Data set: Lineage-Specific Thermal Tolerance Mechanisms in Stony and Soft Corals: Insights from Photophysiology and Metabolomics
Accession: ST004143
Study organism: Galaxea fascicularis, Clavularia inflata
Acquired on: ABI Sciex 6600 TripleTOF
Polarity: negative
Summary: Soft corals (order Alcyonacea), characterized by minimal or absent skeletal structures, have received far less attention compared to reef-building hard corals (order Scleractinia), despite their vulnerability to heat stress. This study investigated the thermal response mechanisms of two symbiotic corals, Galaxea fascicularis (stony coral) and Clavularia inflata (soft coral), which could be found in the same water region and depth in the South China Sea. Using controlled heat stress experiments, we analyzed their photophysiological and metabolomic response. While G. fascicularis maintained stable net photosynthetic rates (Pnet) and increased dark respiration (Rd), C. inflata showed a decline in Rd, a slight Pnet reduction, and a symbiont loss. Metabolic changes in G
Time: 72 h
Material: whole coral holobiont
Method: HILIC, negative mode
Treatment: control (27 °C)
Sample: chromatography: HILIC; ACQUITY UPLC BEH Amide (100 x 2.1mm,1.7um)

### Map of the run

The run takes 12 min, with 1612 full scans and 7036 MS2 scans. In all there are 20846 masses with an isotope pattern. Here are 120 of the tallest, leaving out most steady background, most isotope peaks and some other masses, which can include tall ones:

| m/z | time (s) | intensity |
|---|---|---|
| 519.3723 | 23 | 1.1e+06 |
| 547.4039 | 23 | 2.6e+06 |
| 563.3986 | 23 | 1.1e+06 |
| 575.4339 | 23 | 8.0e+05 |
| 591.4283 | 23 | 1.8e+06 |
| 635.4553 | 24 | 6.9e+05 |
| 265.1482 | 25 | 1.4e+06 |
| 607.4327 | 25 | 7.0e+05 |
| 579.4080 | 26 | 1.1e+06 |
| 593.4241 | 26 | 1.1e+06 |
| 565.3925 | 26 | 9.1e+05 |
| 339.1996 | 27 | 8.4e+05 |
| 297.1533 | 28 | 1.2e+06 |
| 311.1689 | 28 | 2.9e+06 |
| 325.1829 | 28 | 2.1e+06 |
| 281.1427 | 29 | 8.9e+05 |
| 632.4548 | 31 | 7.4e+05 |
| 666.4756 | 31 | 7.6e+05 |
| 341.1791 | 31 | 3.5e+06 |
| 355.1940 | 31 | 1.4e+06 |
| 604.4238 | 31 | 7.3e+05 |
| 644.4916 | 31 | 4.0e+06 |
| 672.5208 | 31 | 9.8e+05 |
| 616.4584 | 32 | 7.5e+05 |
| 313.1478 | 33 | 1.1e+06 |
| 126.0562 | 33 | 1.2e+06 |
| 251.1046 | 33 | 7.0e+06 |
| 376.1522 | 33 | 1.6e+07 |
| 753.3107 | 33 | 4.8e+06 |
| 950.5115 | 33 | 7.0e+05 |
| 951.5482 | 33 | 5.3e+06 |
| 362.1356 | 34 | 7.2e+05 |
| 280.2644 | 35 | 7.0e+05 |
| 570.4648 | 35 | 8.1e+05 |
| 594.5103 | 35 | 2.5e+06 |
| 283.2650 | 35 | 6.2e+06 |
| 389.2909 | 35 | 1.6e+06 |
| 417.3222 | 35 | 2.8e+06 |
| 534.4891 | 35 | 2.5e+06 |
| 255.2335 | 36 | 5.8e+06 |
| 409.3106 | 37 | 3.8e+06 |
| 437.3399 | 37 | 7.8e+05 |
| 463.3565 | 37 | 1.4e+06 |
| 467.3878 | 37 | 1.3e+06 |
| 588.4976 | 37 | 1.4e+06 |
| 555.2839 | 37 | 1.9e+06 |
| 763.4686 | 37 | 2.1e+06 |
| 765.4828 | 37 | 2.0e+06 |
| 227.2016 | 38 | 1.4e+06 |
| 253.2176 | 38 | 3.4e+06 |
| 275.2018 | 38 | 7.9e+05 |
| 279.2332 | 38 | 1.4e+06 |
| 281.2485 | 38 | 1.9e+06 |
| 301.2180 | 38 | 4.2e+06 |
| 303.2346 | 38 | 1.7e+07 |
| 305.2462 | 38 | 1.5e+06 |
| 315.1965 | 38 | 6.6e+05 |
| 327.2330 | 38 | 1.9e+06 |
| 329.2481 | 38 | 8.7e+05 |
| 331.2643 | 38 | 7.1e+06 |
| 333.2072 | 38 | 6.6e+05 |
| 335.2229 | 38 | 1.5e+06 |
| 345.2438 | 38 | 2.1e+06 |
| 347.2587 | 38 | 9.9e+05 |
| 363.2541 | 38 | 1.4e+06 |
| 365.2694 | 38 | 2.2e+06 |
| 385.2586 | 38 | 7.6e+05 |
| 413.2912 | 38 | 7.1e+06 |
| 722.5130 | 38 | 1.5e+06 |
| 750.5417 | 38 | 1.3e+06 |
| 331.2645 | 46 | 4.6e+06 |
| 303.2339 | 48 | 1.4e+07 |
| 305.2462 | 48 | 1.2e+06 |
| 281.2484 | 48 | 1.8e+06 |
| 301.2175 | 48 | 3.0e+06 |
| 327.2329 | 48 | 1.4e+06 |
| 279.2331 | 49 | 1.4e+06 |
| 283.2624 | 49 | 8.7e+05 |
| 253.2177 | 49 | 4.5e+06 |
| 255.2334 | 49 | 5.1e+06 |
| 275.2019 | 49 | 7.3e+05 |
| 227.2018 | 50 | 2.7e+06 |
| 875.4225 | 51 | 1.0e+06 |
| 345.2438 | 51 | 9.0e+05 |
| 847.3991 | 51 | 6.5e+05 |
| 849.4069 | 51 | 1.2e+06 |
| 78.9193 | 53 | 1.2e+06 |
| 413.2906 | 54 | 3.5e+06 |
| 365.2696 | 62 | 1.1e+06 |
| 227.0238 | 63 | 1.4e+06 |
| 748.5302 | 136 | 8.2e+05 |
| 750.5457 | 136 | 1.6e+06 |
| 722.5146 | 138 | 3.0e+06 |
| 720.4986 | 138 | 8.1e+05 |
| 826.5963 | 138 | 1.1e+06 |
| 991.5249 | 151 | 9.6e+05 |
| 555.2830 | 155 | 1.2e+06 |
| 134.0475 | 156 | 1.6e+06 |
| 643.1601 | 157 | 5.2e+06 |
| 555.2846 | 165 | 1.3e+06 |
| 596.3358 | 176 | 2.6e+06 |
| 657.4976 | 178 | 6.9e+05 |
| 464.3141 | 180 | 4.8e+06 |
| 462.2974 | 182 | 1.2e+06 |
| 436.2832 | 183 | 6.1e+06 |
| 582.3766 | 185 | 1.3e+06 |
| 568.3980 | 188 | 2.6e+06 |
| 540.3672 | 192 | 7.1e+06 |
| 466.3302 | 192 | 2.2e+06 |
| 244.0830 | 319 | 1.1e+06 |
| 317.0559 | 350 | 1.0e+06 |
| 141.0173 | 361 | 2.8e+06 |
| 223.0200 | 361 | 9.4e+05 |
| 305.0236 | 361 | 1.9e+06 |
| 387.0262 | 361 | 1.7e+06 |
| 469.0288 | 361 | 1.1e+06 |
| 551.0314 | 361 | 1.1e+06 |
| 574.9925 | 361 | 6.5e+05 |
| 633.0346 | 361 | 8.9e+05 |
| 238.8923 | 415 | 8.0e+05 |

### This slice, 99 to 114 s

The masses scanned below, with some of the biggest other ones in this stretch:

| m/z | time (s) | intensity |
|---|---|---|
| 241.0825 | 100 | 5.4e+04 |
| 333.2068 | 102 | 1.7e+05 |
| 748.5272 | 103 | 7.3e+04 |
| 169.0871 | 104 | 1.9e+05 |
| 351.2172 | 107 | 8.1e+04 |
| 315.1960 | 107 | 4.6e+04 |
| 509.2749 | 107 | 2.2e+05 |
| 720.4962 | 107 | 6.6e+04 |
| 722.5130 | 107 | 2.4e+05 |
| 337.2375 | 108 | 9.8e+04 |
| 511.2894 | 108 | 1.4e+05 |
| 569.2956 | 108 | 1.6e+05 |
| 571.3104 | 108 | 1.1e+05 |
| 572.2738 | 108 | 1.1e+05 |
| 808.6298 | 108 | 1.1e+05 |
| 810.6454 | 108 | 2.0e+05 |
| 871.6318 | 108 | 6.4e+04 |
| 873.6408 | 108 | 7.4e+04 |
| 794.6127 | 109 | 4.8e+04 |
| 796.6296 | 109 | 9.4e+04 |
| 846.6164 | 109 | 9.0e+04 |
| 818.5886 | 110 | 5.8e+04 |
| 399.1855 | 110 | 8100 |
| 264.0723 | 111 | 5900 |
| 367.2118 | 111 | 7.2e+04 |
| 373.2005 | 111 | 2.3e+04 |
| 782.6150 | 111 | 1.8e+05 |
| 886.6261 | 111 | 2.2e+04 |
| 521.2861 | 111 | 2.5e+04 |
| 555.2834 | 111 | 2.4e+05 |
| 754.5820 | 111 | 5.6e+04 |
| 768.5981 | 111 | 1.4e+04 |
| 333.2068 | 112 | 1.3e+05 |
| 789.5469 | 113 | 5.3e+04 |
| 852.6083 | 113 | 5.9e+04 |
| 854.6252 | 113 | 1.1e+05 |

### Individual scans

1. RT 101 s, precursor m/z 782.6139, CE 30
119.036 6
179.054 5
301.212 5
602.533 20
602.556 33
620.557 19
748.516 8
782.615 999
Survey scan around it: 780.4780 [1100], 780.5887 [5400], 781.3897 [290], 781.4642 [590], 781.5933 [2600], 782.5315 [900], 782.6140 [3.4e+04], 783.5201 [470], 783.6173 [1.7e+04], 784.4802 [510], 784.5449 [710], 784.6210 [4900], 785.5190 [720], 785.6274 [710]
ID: The ion is C45H84NO9-. A better scan would help confirm this.

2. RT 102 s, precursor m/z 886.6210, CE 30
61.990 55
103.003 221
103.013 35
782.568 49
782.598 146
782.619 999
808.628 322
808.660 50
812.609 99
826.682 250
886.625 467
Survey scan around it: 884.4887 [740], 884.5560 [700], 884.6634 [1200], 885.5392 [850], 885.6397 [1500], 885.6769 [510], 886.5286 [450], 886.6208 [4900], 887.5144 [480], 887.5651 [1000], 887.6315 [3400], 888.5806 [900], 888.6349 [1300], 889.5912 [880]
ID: Ion formula probably C48H89NO11P-. This ion alone may not settle the call. (p = 0.65).
Peak assignments:
- 886.625 = C48H89NO11P- precursor
- 782.598 = C48H80NO7-
- 103.003 = C3H3O4-

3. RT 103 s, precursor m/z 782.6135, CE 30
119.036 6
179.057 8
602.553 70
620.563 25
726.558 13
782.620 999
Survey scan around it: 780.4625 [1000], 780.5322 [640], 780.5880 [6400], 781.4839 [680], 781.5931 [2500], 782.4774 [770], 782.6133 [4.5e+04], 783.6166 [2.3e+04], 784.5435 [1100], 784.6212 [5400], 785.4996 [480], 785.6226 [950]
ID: Lipid HexCer 39:2;O3 (C45H85NO9, [M-H]-); chains and positions are not fixed. (p = 0.97).
Peak assignments:
- 782.620 = C45H84NO9- precursor
- 620.563 = C39H74NO4-
- 602.553 = C39H72NO3-
- 179.057 = C6H11O6-

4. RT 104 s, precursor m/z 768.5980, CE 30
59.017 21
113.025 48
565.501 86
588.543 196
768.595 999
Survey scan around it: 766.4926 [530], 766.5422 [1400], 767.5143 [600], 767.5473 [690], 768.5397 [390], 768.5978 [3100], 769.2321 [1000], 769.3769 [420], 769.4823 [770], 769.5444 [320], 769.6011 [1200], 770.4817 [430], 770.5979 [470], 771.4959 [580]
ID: Ion formula probably C44H82NO9-. A better scan would help confirm this.

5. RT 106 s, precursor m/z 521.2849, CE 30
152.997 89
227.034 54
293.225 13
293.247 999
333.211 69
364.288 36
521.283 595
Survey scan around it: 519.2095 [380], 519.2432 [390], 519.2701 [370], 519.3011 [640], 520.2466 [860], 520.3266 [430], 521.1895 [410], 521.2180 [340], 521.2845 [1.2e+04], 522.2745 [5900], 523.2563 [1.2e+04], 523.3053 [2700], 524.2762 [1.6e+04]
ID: Tentative formulas, best first: C28H42FN2O4S- 0.10.

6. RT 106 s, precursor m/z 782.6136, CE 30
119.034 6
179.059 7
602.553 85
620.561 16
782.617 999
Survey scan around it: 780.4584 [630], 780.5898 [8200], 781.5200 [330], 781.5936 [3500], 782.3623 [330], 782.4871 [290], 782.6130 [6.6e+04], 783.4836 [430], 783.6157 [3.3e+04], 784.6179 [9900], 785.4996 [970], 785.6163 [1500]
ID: Lipid HexCer 39:2;O3 (C45H85NO9, [M-H]-); chains and positions are not fixed. (p = 0.98).
Peak assignments:
- 782.617 = C45H84NO9- precursor
- 620.561 = C39H74NO4-
- 602.553 = C39H72NO3-
- 119.034 = C4H7O4-

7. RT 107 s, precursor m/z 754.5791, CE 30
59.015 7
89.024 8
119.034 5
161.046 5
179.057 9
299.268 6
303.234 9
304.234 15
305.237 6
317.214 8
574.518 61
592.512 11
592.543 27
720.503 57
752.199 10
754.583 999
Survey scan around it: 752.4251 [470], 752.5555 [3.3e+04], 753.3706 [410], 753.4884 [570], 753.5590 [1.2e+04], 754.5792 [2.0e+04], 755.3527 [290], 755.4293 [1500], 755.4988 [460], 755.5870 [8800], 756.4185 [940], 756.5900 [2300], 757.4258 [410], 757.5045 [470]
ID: Probably HexCer 37:2;O3, C43H81NO9, as [M-H]-. A better scan would help confirm this. (p = 0.84).
Peak assignments:
- 754.583 = C43H80NO9- precursor
- 592.512 = C40H66NO2-
- 574.518 = C37H68NO3-
- 317.214 = C20H29O3-
- 303.234 = C20H31O2-
- 179.057 = C6H11O6-
- 161.046 = C6H9O5-
- 89.024 = C3H5O3-

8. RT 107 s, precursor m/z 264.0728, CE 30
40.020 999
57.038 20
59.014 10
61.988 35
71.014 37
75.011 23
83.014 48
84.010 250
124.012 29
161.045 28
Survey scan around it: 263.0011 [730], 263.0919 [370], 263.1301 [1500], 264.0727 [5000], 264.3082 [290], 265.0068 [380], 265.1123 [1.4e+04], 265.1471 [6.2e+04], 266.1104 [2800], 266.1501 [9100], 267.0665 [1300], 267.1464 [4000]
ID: Ion C9H14NO8-; neutral C9H15NO8, RDBE 3; structure open.
Peak assignments:
- 84.010 = C3H2NO2-
- 83.014 = C4H3O2-
- 40.020 = C2H2N-

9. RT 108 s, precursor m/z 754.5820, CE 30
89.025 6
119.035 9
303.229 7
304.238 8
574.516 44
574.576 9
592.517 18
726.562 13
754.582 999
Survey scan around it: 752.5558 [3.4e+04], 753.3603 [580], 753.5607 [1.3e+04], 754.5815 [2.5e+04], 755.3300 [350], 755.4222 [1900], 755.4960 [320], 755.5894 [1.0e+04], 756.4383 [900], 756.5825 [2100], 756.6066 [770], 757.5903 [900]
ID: Probably HexCer 37:2;O3, C43H81NO9, as [M-H]-. A better scan would help confirm this. (p = 0.78).
Peak assignments:
- 754.582 = C43H80NO9- precursor
- 726.562 = C42H78O9-•
- 592.517 = C33H70NO7-
- 119.035 = C4H7O4-
- 89.025 = C3H5O3-

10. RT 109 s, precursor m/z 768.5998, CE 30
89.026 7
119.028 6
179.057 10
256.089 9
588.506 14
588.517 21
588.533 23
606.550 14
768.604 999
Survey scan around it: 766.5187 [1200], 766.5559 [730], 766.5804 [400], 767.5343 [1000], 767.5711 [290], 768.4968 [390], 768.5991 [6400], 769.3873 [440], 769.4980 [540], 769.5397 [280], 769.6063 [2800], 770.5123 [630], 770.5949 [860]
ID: Likely formula C44H83NO9 ([M-H]-, ion C44H82NO9-). (p = 0.87).
Peak assignments:
- 768.604 = C44H82NO9- precursor
- 588.517 = C41H66NO-
- 256.089 = C19H12O-•
- 179.057 = C6H11O6-

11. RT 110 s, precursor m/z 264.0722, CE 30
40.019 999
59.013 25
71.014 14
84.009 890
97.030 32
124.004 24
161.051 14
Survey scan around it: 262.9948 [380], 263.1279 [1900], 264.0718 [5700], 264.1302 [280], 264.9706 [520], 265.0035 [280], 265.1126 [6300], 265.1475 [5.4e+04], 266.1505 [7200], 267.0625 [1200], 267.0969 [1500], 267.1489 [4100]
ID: Tentative formulas, best first: C9H14NO8- 0.88; C10H18NO3S2- 0.09. Top candidate: [M-H]- of C9H15NO8. Under C9H14NO8-: assigned ions: 84.009 C3H2NO2-, 40.019 C2H2N-. Mass differences fit C6H12O6 to 84.009.

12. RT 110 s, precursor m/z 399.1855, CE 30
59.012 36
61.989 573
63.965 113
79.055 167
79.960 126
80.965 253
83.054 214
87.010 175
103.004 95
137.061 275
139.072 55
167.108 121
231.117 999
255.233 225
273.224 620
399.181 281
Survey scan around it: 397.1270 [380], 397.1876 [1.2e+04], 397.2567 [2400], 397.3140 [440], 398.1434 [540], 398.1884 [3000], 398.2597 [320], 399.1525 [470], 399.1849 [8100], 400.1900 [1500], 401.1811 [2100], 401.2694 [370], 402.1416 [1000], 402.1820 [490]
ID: Ion formula probably C20H29O8-. What was isolated is the M+2 isotope of that ion.

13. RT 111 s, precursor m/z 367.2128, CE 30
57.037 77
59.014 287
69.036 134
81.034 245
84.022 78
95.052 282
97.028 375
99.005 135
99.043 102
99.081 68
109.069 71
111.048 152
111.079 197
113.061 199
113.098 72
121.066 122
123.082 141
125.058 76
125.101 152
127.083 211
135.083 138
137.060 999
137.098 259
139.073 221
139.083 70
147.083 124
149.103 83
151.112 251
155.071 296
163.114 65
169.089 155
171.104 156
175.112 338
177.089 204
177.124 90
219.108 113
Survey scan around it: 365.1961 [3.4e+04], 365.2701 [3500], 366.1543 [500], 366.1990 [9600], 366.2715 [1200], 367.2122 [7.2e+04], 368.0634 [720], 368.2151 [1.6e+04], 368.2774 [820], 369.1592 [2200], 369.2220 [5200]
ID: Ion formula probably C20H31O6-. (p = 0.81).
Peak assignments:
- 175.112 = C12H15O-
- 155.071 = C8H11O3-
- 151.112 = C10H15O-
- 137.098 = C9H13O-
- 137.060 = C8H9O2-
- 123.082 = C8H11O-
- 121.066 = C8H9O-
- 113.098 = C7H13O-
- 113.061 = C6H9O2-
- 99.081 = C6H11O-
- 81.034 = C5H5O-
- 59.014 = C2H3O2-

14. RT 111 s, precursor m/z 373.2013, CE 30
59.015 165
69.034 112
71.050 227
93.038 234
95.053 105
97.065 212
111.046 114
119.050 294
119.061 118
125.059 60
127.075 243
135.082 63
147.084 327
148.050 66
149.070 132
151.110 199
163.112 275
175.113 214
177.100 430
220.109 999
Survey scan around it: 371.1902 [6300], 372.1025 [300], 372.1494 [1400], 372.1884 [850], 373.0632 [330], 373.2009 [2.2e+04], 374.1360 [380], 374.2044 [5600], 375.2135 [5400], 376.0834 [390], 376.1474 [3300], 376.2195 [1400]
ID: Ion formula probably C20H30NaO5-. This ion alone may not settle the call. (p = 0.61).
Peak assignments:
- 175.113 = C12H15O-
- 163.112 = C11H15O-
- 151.110 = C8H16NaO-
- 135.082 = C9H11O-
- 127.075 = C5H12NaO2-
- 125.059 = C5H10NaO2-
- 119.050 = C8H7O-
- 111.046 = C6H7O2-
- 97.065 = C6H9O-
- 71.050 = C4H7O-
- 69.034 = C4H5O-

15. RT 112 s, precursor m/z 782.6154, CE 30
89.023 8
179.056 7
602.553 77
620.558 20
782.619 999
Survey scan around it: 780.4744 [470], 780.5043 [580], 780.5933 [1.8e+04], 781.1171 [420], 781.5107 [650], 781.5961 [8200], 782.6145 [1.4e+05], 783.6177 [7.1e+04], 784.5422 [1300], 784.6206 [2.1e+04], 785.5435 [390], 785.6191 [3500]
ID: Lipid HexCer 39:2;O3 (C45H85NO9, [M-H]-); chains and positions are not fixed. (p = 0.98).
Peak assignments:
- 782.619 = C45H84NO9- precursor
- 602.553 = C39H72NO3-
- 179.056 = C6H11O6-

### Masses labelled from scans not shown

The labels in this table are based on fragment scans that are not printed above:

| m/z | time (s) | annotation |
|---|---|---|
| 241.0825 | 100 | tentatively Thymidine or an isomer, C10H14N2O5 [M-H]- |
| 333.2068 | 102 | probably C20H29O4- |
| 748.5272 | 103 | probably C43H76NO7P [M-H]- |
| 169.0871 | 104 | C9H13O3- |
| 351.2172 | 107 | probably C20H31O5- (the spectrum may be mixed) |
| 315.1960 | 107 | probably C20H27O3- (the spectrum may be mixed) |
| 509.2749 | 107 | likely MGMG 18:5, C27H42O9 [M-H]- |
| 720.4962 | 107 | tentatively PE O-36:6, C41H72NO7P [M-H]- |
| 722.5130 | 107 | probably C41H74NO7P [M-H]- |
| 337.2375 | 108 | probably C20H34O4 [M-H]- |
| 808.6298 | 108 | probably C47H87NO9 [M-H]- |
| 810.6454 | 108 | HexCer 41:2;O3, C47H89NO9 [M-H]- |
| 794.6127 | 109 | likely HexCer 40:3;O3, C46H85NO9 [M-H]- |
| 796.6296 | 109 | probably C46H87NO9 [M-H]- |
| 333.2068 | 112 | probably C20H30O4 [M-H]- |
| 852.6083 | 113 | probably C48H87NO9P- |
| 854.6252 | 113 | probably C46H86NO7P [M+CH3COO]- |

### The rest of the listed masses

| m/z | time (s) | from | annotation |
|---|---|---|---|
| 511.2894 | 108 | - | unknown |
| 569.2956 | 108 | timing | probably [M+CH3COO]- of the molecule that gives 509.2749 (likely MGMG 18:5) |
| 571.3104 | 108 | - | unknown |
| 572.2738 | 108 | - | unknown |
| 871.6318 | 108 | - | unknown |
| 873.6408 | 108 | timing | probably [M+NO3]- of the molecule that gives 810.6454 (HexCer 41:2;O3) |
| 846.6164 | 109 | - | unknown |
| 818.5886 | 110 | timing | probably [M+Cl]- of the molecule that gives 782.6150 (HexCer 39:2;O3) |
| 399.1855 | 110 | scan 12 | perhaps an isotope peak of C20H29O8- |
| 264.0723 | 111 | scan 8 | C9H14NO8- |
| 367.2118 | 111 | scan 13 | tentatively C20H31O6- |
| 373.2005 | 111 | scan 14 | tentatively C20H30NaO5- |
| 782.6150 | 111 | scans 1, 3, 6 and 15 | HexCer 39:2;O3, C45H85NO9 [M-H]- |
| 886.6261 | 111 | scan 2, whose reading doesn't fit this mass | unknown |
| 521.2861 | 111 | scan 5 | unknown |
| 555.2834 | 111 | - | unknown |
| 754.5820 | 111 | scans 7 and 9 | likely HexCer 37:2;O3, C43H81NO9 [M-H]- |
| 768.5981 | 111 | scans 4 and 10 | probably C44H83NO9 [M-H]- |
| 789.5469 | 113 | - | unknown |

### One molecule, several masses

- At 107 s, 2 masses probably come from one molecule, likely MGMG 18:5 (C27H42O9): 509.2749 [M-H]- and 569.2956 [M+CH3COO]-.
- At 108 s, 2 masses probably come from one molecule, HexCer 41:2;O3 (C47H89NO9): 810.6454 [M-H]- and 873.6408 [M+NO3]-.
- At 111 s, 2 masses probably come from one molecule, HexCer 39:2;O3 (C45H85NO9): 782.6150 [M-H]- and 818.5886 [M+Cl]-.